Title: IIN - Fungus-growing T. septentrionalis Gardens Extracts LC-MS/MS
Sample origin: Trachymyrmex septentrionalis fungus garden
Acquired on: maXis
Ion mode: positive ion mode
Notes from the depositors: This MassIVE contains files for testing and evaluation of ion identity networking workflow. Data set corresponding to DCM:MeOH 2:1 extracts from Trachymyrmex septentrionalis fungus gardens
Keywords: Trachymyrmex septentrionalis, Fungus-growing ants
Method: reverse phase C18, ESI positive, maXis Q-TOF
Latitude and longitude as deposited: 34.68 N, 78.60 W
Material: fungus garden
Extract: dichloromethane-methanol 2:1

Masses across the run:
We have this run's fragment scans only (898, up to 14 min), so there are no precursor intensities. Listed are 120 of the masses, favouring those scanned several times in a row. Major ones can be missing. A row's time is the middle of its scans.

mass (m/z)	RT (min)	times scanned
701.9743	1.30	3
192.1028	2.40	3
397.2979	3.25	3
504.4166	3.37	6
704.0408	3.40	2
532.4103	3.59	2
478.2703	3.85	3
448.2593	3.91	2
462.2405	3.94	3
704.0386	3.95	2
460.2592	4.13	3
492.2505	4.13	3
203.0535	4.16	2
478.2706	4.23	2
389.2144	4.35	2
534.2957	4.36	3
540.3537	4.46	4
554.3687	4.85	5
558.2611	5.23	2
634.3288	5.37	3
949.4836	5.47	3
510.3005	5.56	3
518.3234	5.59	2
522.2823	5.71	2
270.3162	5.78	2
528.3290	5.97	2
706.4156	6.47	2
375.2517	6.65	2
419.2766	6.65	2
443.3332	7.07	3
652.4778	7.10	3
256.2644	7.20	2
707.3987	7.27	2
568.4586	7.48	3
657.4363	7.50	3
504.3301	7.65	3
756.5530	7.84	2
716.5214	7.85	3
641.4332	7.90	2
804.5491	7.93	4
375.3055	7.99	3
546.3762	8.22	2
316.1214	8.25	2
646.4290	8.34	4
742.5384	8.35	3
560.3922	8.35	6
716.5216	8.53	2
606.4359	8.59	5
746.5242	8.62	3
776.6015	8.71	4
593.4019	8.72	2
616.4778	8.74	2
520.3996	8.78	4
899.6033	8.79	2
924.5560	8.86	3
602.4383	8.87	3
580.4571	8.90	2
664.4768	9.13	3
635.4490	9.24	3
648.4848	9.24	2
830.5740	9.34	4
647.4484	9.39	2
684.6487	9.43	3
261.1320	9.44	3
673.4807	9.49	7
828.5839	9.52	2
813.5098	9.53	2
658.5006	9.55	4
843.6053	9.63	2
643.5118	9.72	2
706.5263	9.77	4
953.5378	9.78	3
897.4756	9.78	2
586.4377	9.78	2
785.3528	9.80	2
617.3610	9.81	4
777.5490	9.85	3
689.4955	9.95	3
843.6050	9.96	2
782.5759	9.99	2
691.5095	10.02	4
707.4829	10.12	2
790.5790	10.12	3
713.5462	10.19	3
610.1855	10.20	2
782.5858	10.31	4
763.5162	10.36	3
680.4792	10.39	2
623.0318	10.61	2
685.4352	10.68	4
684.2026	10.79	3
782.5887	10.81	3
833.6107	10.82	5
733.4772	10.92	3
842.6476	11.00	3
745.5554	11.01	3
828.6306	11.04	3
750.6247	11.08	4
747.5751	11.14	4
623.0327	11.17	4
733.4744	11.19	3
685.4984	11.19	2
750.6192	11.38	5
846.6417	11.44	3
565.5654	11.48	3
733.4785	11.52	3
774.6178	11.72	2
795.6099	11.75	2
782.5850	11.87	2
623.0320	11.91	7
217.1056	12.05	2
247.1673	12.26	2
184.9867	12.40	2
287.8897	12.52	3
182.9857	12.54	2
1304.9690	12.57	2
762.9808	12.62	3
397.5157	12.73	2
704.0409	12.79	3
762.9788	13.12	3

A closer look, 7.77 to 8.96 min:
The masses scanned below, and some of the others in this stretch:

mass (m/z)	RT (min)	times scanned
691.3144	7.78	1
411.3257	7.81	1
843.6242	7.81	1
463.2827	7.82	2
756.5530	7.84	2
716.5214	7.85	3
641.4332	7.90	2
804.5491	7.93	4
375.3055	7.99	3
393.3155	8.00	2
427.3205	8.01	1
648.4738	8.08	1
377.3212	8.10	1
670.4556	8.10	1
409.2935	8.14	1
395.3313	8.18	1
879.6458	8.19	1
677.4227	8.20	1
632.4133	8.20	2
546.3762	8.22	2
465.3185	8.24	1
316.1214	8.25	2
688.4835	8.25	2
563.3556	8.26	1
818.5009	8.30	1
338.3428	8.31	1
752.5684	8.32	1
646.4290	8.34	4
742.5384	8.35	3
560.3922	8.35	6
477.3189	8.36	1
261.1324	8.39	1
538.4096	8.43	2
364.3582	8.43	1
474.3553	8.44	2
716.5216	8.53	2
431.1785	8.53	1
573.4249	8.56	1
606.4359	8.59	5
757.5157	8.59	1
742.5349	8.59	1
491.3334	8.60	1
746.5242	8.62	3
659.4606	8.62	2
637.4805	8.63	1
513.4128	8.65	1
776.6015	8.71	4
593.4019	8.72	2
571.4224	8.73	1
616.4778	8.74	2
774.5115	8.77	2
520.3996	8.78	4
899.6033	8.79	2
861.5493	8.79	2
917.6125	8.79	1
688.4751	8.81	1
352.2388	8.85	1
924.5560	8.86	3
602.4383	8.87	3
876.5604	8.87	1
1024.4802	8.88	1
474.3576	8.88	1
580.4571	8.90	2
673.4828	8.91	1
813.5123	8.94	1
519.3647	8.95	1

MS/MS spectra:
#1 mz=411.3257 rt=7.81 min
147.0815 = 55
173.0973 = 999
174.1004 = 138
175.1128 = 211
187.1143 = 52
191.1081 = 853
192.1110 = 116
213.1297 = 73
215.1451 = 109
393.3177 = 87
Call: Composition C28H43O2+; not identified further.
Peaks: 147.0815: C10H11O+ | 173.0973: C12H13O+ | 175.1128: C12H15O+ | 191.1081: C12H15O2+ | 393.3177: C28H41O+ loss of H2O

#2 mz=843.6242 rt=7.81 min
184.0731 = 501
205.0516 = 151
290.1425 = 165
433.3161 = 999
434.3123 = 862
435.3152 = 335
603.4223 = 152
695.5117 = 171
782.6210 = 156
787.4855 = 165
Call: Tentative composition C46H88N2O9P+.

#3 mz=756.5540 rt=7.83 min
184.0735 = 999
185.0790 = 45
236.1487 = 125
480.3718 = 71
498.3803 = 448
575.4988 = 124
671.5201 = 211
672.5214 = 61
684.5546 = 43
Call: Lipid: PC 34:3 (C42H78NO8P, [M+H]+).
Peaks: 184.0735: C5H15NO4P+ | 236.1487: C10H22NO5+

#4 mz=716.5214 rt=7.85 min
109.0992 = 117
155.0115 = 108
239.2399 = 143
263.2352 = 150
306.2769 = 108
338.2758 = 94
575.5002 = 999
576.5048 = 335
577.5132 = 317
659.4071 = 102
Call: Composition C39H75NO8P+; not identified further.
Peaks: 263.2352: C18H31O+ | 306.2769: C20H36NO+ | 575.5002: C37H67O4+

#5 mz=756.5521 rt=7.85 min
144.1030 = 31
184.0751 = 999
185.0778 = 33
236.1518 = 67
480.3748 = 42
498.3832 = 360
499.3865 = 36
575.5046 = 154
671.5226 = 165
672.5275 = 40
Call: Lipid: PC 34:3 (C42H78NO8P, [M+H]+).
Peaks: 184.0751: C12H10NO+ | 575.5046: C37H67O4+

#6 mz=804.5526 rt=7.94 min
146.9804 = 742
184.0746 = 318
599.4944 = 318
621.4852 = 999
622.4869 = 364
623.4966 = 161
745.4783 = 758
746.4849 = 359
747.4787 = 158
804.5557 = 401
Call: A weak lead: PC 36:4, C44H80NO8P, [M+Na]+.
Peaks: 146.9804: C2H5NaO4P+ | 745.4783: C41H71NaO8P+ loss of C3H9N | 804.5557: C44H80NNaO8P+ (precursor)

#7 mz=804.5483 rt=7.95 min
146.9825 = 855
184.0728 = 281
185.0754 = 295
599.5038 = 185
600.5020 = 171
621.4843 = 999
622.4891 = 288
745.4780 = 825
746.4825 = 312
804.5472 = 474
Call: A weak lead: PC 36:4, C44H80NO8P, [M+Na]+.
Peaks: 146.9825: C2H5NaO4P+ | 745.4780: C41H71NaO8P+ loss of C3H9N | 804.5472: C44H80NNaO8P+ (precursor)

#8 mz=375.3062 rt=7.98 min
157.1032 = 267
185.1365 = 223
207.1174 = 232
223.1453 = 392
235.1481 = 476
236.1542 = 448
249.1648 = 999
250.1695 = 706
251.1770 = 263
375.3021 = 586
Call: Tentative composition C28H39+.
Peaks: 207.1174: C16H15+ | 235.1481: C18H19+ | 249.1648: C19H21+ | 375.3021: C28H39+ (precursor)

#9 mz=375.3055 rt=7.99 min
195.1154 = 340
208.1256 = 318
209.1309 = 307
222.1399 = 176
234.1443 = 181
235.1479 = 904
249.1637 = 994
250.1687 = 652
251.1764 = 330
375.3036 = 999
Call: Tentative composition C28H39+. This scan alone may not settle the call.
Peaks: 195.1154: C15H15+ | 209.1309: C16H17+ | 235.1479: C18H19+ | 249.1637: C19H21+ | 375.3036: C28H39+ (precursor)

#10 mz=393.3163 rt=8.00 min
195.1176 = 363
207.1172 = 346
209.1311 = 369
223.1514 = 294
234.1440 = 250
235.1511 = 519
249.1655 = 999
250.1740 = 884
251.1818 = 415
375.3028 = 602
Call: Tentative composition C28H41O+.
Peaks: 195.1176: C15H15+ | 207.1172: C16H15+ | 209.1311: C16H17+ | 249.1655: C19H21+ | 375.3028: C28H39+ loss of H2O

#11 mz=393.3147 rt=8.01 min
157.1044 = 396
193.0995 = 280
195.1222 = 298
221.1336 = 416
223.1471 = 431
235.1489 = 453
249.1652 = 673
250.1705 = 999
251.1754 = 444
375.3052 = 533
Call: Tentative composition C28H41O+.
Peaks: 193.0995: C15H13+ | 221.1336: C17H17+ | 223.1471: C17H19+ | 235.1489: C18H19+ | 249.1652: C19H21+ | 375.3052: C28H39+ loss of H2O

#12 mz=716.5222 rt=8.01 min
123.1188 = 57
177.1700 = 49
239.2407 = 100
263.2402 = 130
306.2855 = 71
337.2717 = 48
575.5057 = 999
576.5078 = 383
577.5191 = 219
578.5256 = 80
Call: PE 34:2, C39H74NO8P, [M+H]+; phosphatidylethanolamine by its class-specific fragments. Sum composition; the individual chains are not resolved.
Peaks: 337.2717: C21H37O3+ | 575.5057: C37H67O4+ | 577.5191: C37H69O4+

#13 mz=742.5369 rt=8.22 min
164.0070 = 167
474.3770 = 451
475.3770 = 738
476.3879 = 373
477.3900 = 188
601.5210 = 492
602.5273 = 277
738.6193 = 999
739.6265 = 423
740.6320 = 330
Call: [M+H]+ of PE 36:3, C41H76NO8P (rule-based lipid annotation).
Peaks: 475.3770: C30H51O4+ | 476.3879: C26H55NO4P+ | 477.3900: C30H53O4+ | 601.5210: C39H69O4+ | 602.5273: C35H73NO4P+

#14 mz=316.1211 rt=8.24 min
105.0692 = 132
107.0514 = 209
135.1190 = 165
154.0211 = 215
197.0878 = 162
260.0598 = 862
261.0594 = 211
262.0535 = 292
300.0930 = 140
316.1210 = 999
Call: Composition C17H19ClN3O+; not identified further. This scan alone may not settle the call.

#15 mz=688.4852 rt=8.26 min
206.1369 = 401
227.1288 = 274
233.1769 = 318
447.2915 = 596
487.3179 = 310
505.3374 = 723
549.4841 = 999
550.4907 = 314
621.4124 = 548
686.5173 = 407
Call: No confident match or formula.

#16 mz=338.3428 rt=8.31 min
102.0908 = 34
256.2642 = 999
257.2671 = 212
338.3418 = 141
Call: Ion C22H44NO+, likely [M+H]+ of C22H43NO; structure open.
Ranked candidates for C22H43NO [M+H]+: N-cyclohexylhexadecanamide, CCCCCCCCCCCCCCCC(=O)NC1CCCCC1, p=56% | something else, p=44%
Peaks: 256.2642: C16H34NO+ loss of C6H10 | 338.3418: C22H44NO+ (precursor)

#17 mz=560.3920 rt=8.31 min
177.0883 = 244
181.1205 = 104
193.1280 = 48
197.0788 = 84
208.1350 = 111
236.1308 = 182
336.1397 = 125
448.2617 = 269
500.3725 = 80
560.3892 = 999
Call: Tentative composition C31H55NNaO6+. This scan alone may not settle the call.

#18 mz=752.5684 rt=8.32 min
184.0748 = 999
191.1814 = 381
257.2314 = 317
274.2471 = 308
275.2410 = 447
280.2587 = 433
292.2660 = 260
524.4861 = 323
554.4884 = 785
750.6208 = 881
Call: No confident match or formula.

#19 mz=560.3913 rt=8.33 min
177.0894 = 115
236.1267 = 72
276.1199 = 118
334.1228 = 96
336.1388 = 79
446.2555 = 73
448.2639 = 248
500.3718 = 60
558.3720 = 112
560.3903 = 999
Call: Ion C31H55NNaO6+, likely [M+Na]+ of C31H55NO6; structure open. This scan alone may not settle the call.
Peaks: 276.1199: C13H19NNaO4+ | 336.1388: C15H23NNaO6+ | 448.2639: C23H39NNaO6+ | 500.3718: C29H51NNaO4+ loss of C2H4O2 | 560.3903: C31H55NNaO6+ (precursor)

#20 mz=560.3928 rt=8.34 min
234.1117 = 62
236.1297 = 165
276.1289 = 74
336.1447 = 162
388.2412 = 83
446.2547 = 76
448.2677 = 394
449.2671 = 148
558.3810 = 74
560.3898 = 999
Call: Ion C31H55NNaO6+, likely [M+Na]+ of C31H55NO6; structure open. This scan alone may not settle the call.
Peaks: 236.1297: C13H18NO3+ | 446.2547: C23H37NNaO6+ | 448.2677: C23H39NNaO6+ | 560.3898: C31H55NNaO6+ (precursor)

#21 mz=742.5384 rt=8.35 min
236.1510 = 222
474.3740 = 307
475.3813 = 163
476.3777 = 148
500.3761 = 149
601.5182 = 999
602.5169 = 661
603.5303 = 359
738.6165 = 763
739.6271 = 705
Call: Composition C41H77NO8P+; not identified further. Class: Glycerophospholipids.
Peaks: 236.1510: C10H22NO5+ | 474.3740: C26H53NO4P+ | 475.3813: C30H51O4+ | 601.5182: C39H69O4+ | 602.5169: C38H68NO4+

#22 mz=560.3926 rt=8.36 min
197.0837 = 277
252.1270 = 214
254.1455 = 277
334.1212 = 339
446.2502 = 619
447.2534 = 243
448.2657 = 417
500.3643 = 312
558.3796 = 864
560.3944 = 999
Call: Tentative composition C31H55NNaO6+. This scan alone may not settle the call.

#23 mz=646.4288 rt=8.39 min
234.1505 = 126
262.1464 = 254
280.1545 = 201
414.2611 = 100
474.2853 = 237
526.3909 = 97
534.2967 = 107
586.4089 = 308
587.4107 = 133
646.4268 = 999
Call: Tentative composition C35H61NNaO8+.
Peaks: 234.1505: C14H20NO2+ | 280.1545: C15H22NO4+ | 414.2611: C23H37NNaO4+ | 474.2853: C25H41NNaO6+ | 526.3909: C33H52NO4+ | 646.4268: C35H61NNaO8+ (precursor)

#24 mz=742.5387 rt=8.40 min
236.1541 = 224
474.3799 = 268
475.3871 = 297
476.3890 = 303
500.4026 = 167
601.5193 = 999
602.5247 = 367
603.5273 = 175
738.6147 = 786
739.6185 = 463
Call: Composition C41H77NO8P+; not identified further. Class: Glycerophospholipids.
Peaks: 476.3890: C26H55NO4P+ | 601.5193: C39H69O4+

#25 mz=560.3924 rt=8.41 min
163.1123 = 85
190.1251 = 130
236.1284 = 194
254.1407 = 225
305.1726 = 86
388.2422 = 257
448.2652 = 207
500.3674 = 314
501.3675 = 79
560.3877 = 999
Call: Ion C31H55NNaO6+, likely [M+Na]+ of C31H55NO6; structure open.
Peaks: 163.1123: C11H15O+ | 236.1284: C13H18NO3+ | 254.1407: C13H20NO4+ | 388.2422: C21H35NNaO4+ | 448.2652: C23H39NNaO6+ | 500.3674: C29H51NNaO4+ loss of C2H4O2 | 560.3877: C31H55NNaO6+ (precursor)

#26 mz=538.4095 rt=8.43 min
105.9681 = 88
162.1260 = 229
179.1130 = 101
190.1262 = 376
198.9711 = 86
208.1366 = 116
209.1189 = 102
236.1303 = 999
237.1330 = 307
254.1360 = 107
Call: Comes out with scan 19, and the two masses fit one molecule, C31H55NO6, as [M+Na]+ there and [M+H]+ here. The ion is then C31H56NO6+.

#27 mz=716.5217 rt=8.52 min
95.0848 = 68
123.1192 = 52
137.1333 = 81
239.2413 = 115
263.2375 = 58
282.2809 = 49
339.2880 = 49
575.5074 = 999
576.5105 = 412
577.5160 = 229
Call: Fragments are those of a phosphatidylethanolamine. Mass fits PE 34:2, C39H74NO8P, as [M+H]+.
Peaks: 95.0848: C7H11+ | 137.1333: C10H17+ | 263.2375: C18H31O+ | 282.2809: C18H36NO+ | 339.2880: C21H39O3+ | 575.5074: C37H67O4+ | 577.5160: C37H69O4+

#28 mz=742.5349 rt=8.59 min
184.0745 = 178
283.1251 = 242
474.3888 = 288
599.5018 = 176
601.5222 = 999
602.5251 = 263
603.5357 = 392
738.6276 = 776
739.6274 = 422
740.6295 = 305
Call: Tentative composition C41H77NO8P+.
Peaks: 599.5018: C39H67O4+ | 601.5222: C39H69O4+ | 603.5357: C39H71O4+

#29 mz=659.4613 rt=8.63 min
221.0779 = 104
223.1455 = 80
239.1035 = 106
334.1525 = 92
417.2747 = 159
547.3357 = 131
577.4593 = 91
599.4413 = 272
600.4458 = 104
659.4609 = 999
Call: Ion C36H64N2NaO7+, likely [M+Na]+ of C36H64N2O7; structure open. This scan alone may not settle the call.
Peaks: 547.3357: C28H48N2NaO7+ | 659.4609: C36H64N2NaO7+ (precursor)

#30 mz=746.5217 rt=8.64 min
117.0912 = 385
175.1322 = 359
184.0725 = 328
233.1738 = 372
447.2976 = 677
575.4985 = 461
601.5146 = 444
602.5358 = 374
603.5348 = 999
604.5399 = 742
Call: Unassigned.

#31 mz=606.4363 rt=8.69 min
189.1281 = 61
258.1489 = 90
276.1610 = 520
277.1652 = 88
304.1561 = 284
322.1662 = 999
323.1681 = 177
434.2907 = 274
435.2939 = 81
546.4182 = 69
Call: Ranked ion formulas (unconfirmed): C35H60NO7+ 0.54. Under C35H60NO7+: peaks explained: 546.4182 C33H56NO5+, 434.2907 C25H40NO5+, 322.1662 C17H24NO5+, 304.1561 C17H22NO4+, 276.1610 C16H22NO3+, 258.1489 C16H20NO2+, 189.1281 C13H17O+.

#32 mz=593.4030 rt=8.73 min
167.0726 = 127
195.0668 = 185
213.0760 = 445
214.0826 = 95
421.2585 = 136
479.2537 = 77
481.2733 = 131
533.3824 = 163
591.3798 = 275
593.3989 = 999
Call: [M+Na]+ of C32H58O8; best candidate, uncertain: tris(2-ethylhexyl) 2-acetyloxypropane-1,2,3-tricarboxylate, CCCCC(CC)COC(=O)CC(CC(=O)OCC(CC)CCCC)(OC(C)=O)C(=O)OCC(CC)CCCC. Class: Carboxylic acids and derivatives.
Ranked candidates for C32H58O8 [M+Na]+: tris(2-ethylhexyl) 2-acetyloxypropane-1,2,3-tricarboxylate, CCCCC(CC)COC(=O)CC(CC(=O)OCC(CC)CCCC)(OC(C)=O)C(=O)OCC(CC)CCCC, p=54% | CC(=O)OC(CC(=O)OCCCCCC(C)C)(CC(=O)OCCCCCC(C)C)C(=O)OCCCCCC(C)C, p=6% | something else, p=40%
Peaks: 213.0760: C10H13O5+ | 421.2585: C22H38NaO6+ | 481.2733: C24H42NaO8+ | 593.3989: C32H58NaO8+ (precursor)

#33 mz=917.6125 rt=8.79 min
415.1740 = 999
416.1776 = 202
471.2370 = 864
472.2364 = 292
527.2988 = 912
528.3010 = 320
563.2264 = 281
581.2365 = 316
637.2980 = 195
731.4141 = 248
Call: [M+H]+ of C56H84O10; best candidate, uncertain: CC(C)(C)c1cc(CCC(=O)OCC(CO)(COC(=O)CCc2cc(C(C)(C)C)c(O)c(C(C)(C)C)c2)COC(=O)CCc2cc(C(C)(C)C)c(O)c(C(C)(C)C)c2)cc(C(C)(C)C)c1O. This scan alone may not settle the call.
Ranked candidates for C56H84O10 [M+H]+: CC(C)(C)c1cc(CCC(=O)OCC(CO)(COC(=O)CCc2cc(C(C)(C)C)c(O)c(C(C)(C)C)c2)COC(=O)CCc2cc(C(C)(C)C)c(O)c(C(C)(C)C)c2)cc(C(C)(C)C)c1O, p=68% | something else, p=32%
Peaks: 415.1740: C23H27O7+ | 471.2370: C27H35O7+ | 527.2988: C31H43O7+ | 563.2264: C32H35O9+ | 581.2365: C32H37O10+ | 637.2980: C36H45O10+ | 731.4141: C44H59O9+

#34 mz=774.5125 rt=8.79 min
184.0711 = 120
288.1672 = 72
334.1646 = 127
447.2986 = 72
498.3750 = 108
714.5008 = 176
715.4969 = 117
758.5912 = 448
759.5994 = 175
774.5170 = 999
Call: Unassigned.

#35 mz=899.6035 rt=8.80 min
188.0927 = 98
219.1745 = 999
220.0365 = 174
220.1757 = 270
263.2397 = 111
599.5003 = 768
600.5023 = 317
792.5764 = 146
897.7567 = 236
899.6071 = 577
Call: Appears at about the same time as scan 33, and together they fit one molecule, C56H84O10, as [M+H]+ there and [M+H-H2O]+ here. That would make the ion C56H83O9+.
Peaks: 219.1745: C15H23O+ | 599.5003: C39H67O4+ | 899.6071: C56H83O9+ (precursor)

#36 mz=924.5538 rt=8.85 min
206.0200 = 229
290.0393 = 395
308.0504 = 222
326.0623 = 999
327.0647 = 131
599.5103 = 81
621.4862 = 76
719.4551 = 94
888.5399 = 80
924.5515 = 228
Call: Ion C47H84NNaO13P+, likely [M+Na]+ of C47H84NO13P; structure open.
Ranked candidates for C47H84NO13P [M+Na]+: CCCCCC=CCC=CCC=CCC=CCCCC(=O)OC(COC(=O)CCCCCCCCCCCCCCC)COP(=O)(O)OCCNCC1(O)OCC(O)C(O)C1O, p=17% | CCCCCC=CCC=CCCCCCCCC(=O)OCC(COP(=O)(O)OCCNCC1(O)OCC(O)C(O)C1O)OC(=O)CCCCCCCC=CCC=CCCCCC (in silico), p=5% | something else, p=78%
Peaks: 290.0393: C8H14NNaO7P+ | 599.5103: C34H73NaO4P+ | 924.5515: C47H84NNaO13P+ (precursor)

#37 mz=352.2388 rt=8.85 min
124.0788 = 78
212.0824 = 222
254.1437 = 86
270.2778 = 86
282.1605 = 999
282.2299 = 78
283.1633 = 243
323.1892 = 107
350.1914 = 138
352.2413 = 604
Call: Ranked ion formulas (unconfirmed): C22H30N3O+ 0.32.

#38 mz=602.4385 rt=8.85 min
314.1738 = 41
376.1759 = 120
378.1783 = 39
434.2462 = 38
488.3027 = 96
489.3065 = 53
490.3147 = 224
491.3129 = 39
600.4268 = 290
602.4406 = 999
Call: Tentative composition C34H61NNaO6+. This scan alone may not settle the call.

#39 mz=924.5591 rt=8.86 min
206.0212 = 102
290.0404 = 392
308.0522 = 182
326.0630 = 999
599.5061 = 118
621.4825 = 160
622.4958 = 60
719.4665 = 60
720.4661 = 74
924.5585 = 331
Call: Ion C47H84NNaO13P+, likely [M+Na]+ of C47H84NO13P; structure open. Class: Glycerophospholipids. This scan alone may not settle the call.
Ranked candidates for C47H84NO13P [M+Na]+: CCCCCC=CCC=CCC=CCC=CCCCC(=O)OC(COC(=O)CCCCCCCCCCCCCCC)COP(=O)(O)OCCNCC1(O)OCC(O)C(O)C1O, p=15% | CCCCCC=CCC=CCCCCCCCC(=O)OCC(COP(=O)(O)OCCNCC1(O)OCC(O)C(O)C1O)OC(=O)CCCCCCCC=CCC=CCCCCC (in silico), p=4% | something else, p=81%
Peaks: 599.5061: C39H67O4+ | 924.5585: C47H84NNaO13P+ (precursor)

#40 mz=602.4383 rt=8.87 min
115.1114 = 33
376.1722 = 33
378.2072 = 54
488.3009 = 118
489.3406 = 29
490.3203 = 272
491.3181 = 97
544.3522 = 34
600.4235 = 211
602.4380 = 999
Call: Tentative composition C34H61NNaO6+. This scan alone may not settle the call.

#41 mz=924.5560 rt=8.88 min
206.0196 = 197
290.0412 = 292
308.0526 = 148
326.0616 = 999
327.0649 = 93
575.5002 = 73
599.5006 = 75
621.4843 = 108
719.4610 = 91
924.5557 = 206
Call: Ion C47H84NNaO13P+, likely [M+Na]+ of C47H84NO13P; structure open. Class: Glycerophospholipids. This scan alone may not settle the call.
Ranked candidates for C47H84NO13P [M+Na]+: CCCCCC=CCC=CCC=CCC=CCCCC(=O)OC(COC(=O)CCCCCCCCCCCCCCC)COP(=O)(O)OCCNCC1(O)OCC(O)C(O)C1O, p=15% | CCCCCC=CCC=CCCCCCCCC(=O)OCC(COP(=O)(O)OCCNCC1(O)OCC(O)C(O)C1O)OC(=O)CCCCCCCC=CCC=CCCCCC (in silico), p=4% | something else, p=81%

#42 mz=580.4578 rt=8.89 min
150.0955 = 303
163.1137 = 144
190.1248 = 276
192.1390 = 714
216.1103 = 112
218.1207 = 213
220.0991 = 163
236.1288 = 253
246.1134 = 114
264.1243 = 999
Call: Tentative composition C34H62NO6+. Another ion of the same compound would help confirm this.
Peaks: 192.1390: C12H18NO+ | 236.1288: C13H18NO3+ | 246.1134: C14H16NO3+ | 264.1243: C14H18NO4+

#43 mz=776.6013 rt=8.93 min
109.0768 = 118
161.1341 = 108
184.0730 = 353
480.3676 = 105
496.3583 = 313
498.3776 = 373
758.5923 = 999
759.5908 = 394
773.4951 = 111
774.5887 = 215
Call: Mass differences fit H2O to 758.5923. Small ions: 109.0768 C6H9N2+.

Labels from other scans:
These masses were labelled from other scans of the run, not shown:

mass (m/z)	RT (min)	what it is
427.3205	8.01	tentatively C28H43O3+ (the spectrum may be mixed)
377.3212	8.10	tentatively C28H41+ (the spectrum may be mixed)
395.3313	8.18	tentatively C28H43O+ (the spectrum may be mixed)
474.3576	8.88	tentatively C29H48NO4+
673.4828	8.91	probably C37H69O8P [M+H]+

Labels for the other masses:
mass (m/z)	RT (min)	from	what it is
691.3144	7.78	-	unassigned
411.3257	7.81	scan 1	C28H43O2+
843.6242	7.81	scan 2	tentatively C46H88N2O9P+
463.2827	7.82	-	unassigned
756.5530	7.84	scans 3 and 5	PC 34:3, C42H78NO8P [M+H]+
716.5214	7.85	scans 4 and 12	PE 34:2, C39H74NO8P [M+H]+
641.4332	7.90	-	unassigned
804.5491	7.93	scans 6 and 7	tentatively PC 36:4, C44H80NO8P [M+Na]+
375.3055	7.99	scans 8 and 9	tentatively C28H39+
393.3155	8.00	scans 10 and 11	tentatively C28H41O+
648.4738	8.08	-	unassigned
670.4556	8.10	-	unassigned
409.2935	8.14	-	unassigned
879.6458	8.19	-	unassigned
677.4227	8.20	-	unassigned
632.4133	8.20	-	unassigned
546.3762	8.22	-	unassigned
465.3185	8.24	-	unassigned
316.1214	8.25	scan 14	probably C17H19ClN3O+
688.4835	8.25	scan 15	unassigned
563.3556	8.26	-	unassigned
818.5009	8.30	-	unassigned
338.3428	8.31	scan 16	probably C22H43NO [M+H]+
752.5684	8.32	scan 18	unassigned
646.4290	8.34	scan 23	tentatively C35H61NNaO8+
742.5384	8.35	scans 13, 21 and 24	PE 36:3, C41H76NO8P [M+H]+
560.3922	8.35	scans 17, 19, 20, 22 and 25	probably C31H55NO6 [M+Na]+
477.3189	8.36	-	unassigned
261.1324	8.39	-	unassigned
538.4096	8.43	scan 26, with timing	probably [M+H]+ of the molecule that gives 560.3922 (C31H55NO6)
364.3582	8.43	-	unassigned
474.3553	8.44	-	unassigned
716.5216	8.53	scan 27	PE 34:2, C39H74NO8P [M+H]+
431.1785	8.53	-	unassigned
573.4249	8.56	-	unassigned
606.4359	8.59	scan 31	unassigned
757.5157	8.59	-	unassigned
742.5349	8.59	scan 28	tentatively C41H77NO8P+
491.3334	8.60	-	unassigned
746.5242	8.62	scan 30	unassigned
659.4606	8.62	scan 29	probably C36H64N2O7 [M+Na]+
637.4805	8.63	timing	probably [M+H]+ of the molecule that gives 659.4606 (C36H64N2O7)
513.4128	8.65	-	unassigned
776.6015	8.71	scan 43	unassigned
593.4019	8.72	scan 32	tentatively tris(2-ethylhexyl) 2-acetyloxypropane-1,2,3-tricarboxylate, C32H58O8 [M+Na]+, usually a lab contaminant
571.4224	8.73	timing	probably [M+H]+ of the molecule that gives 593.4019 (C32H58O8), usually a lab contaminant
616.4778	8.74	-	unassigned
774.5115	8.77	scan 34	unassigned
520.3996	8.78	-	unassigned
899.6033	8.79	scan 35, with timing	probably [M+H-H2O]+ of the molecule that gives 917.6125 (C56H84O10), usually a lab contaminant
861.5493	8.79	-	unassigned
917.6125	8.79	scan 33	tentatively CC(C)(C)c1cc(CCC(=O)OCC(CO)(COC(=O)CCc2cc(C(C)(C)C)c(O)c(C(C)(C)C)c2)COC(=O)CCc2cc(C(C)(C)C)c(O)c(C(C)(C)C)c2)cc(C(C)(C)C)c1O, C56H84O10 [M+H]+, usually a lab contaminant
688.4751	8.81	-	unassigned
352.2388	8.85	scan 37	unassigned
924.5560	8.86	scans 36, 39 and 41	probably C47H84NO13P [M+Na]+
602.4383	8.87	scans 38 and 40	tentatively C34H61NNaO6+
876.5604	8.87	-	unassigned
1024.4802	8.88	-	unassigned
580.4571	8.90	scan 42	tentatively C34H62NO6+
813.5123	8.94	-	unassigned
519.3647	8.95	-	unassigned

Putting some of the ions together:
- At 8.35 min, 2 masses probably come from one molecule, C31H55NO6: 560.3922 [M+Na]+ and 538.4096 [M+H]+.
- At 8.62 min, 2 masses probably come from one molecule, C36H64N2O7: 659.4606 [M+Na]+ and 637.4805 [M+H]+.
- At 8.72 min, 2 masses probably come from one molecule, tentatively tris(2-ethylhexyl) 2-acetyloxypropane-1,2,3-tricarboxylate (C32H58O8), usually a lab contaminant: 593.4019 [M+Na]+ and 571.4224 [M+H]+.
- At 8.79 min, 2 masses probably come from one molecule, tentatively CC(C)(C)c1cc(CCC(=O)OCC(CO)(COC(=O)CCc2cc(C(C)(C)C)c(O)c(C(C)(C)C)c2)COC(=O)CCc2cc(C(C)(C)C)c(O)c(C(C)(C)C)c2)cc(C(C)(C)C)c1O (C56H84O10), usually a lab contaminant: 917.6125 [M+H]+ and 899.6033 [M+H-H2O]+.